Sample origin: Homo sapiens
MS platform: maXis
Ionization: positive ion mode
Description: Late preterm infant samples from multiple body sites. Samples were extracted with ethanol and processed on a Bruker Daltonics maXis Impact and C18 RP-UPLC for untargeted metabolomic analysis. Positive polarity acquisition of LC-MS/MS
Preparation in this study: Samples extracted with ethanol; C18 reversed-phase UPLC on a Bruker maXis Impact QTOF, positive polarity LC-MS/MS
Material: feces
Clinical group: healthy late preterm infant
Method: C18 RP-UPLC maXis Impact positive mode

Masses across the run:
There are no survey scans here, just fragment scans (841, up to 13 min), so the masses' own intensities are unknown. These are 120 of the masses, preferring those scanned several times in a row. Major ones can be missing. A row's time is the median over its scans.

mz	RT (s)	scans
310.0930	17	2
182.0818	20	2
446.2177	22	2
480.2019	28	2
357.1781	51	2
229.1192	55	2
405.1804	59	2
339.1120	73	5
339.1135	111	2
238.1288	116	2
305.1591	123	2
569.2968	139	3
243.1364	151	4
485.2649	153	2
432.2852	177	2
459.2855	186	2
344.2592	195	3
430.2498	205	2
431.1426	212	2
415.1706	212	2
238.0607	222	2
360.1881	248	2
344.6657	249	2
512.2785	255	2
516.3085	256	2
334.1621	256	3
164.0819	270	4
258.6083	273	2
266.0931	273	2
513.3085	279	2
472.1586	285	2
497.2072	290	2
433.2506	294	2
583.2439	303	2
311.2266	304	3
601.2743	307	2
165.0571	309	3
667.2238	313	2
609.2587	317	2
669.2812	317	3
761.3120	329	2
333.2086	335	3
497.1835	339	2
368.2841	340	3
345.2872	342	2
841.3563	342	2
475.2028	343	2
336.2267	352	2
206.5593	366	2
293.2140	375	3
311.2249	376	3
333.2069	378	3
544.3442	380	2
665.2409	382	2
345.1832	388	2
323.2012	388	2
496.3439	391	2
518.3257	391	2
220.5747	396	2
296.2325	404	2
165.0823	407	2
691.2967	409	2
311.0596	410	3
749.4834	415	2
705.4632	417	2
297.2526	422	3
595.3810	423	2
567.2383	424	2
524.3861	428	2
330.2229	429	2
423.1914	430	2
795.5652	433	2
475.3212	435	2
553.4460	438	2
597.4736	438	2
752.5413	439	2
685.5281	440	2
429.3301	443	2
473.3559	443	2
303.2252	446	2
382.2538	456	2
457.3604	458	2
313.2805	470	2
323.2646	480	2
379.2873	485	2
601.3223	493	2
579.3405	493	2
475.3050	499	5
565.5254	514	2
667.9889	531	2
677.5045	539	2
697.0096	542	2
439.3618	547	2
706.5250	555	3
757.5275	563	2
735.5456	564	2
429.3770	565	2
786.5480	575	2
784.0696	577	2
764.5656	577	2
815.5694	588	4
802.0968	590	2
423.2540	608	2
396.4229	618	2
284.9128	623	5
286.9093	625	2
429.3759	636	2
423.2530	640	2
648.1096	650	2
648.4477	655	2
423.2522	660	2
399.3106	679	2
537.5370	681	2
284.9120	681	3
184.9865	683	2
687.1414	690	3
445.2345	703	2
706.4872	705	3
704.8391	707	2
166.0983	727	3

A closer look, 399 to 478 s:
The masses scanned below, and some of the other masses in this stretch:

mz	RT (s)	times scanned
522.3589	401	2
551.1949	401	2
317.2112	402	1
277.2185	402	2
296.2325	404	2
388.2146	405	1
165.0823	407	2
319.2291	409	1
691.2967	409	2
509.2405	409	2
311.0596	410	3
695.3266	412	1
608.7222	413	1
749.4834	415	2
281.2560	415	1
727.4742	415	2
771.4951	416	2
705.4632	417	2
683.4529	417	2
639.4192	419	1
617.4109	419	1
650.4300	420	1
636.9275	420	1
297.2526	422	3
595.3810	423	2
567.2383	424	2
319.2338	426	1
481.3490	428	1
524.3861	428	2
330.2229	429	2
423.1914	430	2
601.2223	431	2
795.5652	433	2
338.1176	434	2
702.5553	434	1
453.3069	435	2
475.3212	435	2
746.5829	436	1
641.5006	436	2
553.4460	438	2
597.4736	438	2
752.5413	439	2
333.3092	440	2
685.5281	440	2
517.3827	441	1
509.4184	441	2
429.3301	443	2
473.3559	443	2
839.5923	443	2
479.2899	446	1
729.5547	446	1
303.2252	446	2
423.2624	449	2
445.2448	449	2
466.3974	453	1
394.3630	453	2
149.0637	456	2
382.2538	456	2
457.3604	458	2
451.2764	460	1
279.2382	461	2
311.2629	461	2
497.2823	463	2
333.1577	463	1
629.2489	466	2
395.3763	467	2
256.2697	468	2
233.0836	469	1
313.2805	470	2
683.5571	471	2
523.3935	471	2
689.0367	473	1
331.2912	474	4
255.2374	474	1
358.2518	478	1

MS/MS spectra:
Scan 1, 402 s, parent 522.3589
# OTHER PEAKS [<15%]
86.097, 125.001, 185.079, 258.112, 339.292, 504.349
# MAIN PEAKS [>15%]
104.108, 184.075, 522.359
lysophosphatidylcholine; LPC 18:1; C26H52NO7P; [M+H]+. Double-bond position and branching are not determined.

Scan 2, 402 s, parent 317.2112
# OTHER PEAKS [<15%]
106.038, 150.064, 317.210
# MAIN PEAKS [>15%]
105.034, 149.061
Ion formula probably C18H30NaO3+. This ion alone may not settle the call.

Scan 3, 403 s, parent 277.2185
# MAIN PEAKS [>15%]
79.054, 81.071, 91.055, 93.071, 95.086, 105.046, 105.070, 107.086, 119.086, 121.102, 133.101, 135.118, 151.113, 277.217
The ion is C18H29O2+.

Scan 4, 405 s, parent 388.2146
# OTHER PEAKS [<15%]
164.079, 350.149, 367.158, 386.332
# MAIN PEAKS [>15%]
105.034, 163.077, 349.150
Ion formula probably C22H30NO5+.

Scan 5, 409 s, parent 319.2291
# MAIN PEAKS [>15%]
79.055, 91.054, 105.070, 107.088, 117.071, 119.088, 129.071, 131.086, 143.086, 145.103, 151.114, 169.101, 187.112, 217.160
Assigned ions: 151.114 C10H15O+, 129.071 C10H9+, 119.088 C9H11+, 117.071 C9H9+. The ion is C20H31O3+.

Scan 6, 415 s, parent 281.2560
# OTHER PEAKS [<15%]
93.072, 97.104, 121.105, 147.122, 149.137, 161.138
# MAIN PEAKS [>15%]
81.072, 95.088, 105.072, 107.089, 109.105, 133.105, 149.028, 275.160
Small ions: 81.072 C6H9+.

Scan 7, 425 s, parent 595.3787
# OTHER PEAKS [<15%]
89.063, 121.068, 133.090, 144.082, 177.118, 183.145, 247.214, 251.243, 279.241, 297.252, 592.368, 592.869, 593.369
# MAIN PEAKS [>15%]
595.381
Ion formula probably C31H56NaO9+. A better scan would help confirm this.

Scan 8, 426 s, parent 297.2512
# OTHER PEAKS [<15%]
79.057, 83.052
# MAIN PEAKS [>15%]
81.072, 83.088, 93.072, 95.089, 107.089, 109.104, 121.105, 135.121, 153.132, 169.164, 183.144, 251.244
Small ions: 93.072 C7H9+, 81.072 C6H9+.

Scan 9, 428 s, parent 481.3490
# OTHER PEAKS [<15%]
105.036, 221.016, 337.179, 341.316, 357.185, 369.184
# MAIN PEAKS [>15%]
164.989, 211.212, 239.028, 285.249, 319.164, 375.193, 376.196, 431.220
Unassigned.

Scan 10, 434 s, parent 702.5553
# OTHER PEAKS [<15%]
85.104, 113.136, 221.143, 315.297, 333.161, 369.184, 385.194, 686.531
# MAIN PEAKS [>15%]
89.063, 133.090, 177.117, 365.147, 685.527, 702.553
Neutral losses: NH3 to 685.527.

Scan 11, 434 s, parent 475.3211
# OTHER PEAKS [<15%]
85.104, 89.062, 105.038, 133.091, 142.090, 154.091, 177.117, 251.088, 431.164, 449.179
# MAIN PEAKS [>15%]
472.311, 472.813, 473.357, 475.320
Ion formula probably C27H43N2O5+. This spectrum alone may not be enough to confirm it.

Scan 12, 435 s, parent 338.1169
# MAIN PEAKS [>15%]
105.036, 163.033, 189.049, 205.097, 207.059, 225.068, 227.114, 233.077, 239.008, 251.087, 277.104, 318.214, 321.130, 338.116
Candidate ion formulas, none certain: C15H20N3O4S+, score 0.43.

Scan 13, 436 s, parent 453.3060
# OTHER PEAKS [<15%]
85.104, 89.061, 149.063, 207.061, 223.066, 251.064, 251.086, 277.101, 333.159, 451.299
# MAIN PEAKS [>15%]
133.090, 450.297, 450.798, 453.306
Small ions: 89.061 C4H9O2+, 85.104 C6H13+.

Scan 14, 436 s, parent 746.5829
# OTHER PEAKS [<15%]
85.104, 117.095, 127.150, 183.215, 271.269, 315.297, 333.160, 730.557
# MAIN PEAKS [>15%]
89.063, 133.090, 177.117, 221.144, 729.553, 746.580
Small ions: 127.150 C9H19+, 85.104 C6H13+.

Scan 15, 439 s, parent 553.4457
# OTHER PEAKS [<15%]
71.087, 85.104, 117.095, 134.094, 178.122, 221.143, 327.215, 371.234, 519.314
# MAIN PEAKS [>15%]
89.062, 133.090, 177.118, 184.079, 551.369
Ion formula probably C28H61N2O8+. This ion alone may not settle the call.

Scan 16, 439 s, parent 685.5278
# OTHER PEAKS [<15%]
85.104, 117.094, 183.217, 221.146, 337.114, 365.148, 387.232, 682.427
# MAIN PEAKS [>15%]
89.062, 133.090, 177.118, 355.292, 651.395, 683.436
Small ions: 117.094 C6H13O2+, 85.104 C6H13+.

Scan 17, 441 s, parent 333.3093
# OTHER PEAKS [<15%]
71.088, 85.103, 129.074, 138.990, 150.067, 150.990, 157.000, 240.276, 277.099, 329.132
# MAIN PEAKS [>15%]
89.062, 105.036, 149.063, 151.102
Small ions: 89.062 C4H9O2+, 85.103 C6H13+, 71.088 C5H11+. Commonly read as 89.062 (polyethylene glycol unit), though other structures fit.

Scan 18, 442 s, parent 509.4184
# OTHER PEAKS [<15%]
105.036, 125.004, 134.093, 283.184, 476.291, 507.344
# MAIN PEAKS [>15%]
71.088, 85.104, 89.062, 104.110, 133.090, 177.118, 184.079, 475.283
Small ions: 89.062 C4H9O2+, 85.104 C6H13+. Commonly read as 89.062 (polyethylene glycol unit), though other structures fit.

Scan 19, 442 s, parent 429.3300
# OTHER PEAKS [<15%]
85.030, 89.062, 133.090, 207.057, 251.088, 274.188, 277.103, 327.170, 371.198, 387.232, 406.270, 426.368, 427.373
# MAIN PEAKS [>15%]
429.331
Small ions: 85.030 C4H5O2+.

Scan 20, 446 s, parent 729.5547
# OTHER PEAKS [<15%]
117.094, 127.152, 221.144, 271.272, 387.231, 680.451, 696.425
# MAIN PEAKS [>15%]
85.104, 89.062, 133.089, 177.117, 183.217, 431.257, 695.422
Small ions: 117.094 C6H13O2+.

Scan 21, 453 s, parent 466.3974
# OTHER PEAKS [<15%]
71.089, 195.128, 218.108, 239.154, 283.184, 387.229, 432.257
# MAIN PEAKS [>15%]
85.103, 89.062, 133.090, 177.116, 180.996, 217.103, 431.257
Small ions: 89.062 C4H9O2+, 85.103 C6H13+. Commonly read as 89.062 (polyethylene glycol unit), though other structures fit.

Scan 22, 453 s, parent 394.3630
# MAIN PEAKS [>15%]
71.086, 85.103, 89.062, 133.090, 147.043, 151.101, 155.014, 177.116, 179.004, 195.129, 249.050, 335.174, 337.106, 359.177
Small ions: 85.103 C6H13+, 71.086 C5H11+.

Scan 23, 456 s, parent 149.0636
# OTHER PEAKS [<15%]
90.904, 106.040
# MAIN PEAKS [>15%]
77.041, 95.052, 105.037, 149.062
Candidate ion formulas, none certain: C6H13O2S+, score 0.34.

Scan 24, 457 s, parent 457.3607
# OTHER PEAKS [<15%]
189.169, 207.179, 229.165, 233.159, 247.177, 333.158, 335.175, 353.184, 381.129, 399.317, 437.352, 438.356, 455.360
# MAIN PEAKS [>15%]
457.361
No confident match or formula.

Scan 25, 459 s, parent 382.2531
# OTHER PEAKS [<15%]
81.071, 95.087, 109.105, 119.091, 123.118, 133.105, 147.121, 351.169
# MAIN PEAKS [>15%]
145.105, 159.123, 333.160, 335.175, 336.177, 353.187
Small ions: 123.118 C9H15+, 95.087 C7H11+, 81.071 C6H9+.

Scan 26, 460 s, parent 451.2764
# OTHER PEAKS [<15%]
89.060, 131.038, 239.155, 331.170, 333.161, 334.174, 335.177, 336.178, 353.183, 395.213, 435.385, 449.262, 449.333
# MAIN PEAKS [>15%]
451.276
Neutral losses: C4H8 to 395.213. Small ions: 89.060 C4H9O2+. Commonly read as 89.060 (polyethylene glycol unit), though other structures fit.

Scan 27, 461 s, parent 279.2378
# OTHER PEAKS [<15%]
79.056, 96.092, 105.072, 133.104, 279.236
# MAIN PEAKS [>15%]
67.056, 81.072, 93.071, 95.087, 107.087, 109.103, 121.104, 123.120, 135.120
Small ions: 79.056 C6H7+, 67.056 C5H7+.

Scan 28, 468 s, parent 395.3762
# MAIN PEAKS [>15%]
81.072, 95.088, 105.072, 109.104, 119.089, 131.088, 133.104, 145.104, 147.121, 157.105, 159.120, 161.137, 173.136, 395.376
Small ions: 95.088 C7H11+, 81.072 C6H9+.

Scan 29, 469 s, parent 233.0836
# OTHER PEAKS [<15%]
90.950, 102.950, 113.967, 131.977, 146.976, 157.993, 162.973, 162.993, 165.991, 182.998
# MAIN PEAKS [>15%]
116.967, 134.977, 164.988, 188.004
Likely metal adduct ion.

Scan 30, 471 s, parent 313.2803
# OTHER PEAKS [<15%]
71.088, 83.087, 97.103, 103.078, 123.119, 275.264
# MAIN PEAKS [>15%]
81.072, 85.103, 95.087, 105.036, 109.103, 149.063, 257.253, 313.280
Small ions: 109.103 C8H13+, 95.087 C7H11+, 85.103 C6H13+, 81.072 C6H9+, 71.088 C5H11+.

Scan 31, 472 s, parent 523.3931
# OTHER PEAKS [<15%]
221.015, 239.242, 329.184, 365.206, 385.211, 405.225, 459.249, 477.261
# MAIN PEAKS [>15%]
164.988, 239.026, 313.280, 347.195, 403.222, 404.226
No confident match or formula.

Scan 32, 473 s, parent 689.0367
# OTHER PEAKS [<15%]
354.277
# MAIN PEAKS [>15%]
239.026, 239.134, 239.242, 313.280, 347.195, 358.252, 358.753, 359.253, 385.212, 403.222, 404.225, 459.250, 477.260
No annotation.

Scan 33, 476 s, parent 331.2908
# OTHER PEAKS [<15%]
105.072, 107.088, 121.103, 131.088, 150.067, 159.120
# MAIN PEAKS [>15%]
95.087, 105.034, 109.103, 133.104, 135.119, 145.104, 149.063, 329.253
Small ions: 121.103 C9H13+, 109.103 C8H13+, 107.088 C8H11+, 95.087 C7H11+.

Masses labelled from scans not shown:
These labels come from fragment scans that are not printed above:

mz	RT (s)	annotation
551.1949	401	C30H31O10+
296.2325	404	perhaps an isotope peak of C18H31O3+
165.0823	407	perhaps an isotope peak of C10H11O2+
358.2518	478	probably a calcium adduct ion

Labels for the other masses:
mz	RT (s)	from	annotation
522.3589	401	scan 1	LPC 18:1, C26H52NO7P [M+H]+
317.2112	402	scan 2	tentatively C18H30NaO3+
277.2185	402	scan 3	C18H29O2+
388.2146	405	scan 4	tentatively C22H30NO5+
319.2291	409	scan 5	C20H31O3+
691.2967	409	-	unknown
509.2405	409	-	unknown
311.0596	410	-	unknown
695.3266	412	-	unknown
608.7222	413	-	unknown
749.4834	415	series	likely an ethoxylated polymer, in a series with steps of C2H4O
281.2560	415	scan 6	unknown
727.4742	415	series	likely an ethoxylated polymer, in a series with steps of C2H4O
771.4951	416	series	likely an ethoxylated polymer, in a series with steps of C2H4O
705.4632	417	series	likely an ethoxylated polymer, in a series with steps of C2H4O
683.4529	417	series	likely an ethoxylated polymer, in a series with steps of C2H4O
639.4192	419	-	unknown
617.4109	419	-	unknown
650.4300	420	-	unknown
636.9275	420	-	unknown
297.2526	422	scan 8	unknown
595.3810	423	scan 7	tentatively C31H56NaO9+
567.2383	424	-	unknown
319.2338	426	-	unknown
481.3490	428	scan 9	unknown
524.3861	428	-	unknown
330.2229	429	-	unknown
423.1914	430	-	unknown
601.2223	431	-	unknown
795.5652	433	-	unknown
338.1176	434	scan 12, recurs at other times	unknown (perhaps background, or a peak's tail)
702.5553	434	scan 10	unknown
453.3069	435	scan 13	unknown
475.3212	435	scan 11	tentatively C27H43N2O5+
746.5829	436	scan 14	unknown
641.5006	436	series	likely an ethoxylated polymer, in a series with steps of C2H4O
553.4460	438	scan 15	tentatively C28H61N2O8+
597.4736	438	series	likely an ethoxylated polymer, in a series with steps of C2H4O
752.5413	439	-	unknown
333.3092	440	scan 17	unknown
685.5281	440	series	likely an ethoxylated polymer, in a series with steps of C2H4O
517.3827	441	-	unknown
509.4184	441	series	likely an ethoxylated polymer, in a series with steps of C2H4O
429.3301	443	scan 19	unknown
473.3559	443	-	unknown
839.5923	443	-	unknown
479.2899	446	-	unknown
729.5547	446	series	likely an ethoxylated polymer, in a series with steps of C2H4O
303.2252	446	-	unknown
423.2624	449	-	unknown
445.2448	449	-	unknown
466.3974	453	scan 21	unknown
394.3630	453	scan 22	unknown
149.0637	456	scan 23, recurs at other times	unknown (perhaps background, or a peak's tail)
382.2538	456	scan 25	unknown
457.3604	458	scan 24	unknown
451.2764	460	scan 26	unknown
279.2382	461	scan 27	unknown
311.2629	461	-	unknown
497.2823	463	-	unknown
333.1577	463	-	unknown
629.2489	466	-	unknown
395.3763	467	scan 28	unknown
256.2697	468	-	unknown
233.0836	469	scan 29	probably a metal adduct ion
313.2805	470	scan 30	unknown
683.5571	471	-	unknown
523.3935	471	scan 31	unknown
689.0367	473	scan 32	unknown
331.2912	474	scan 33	unknown
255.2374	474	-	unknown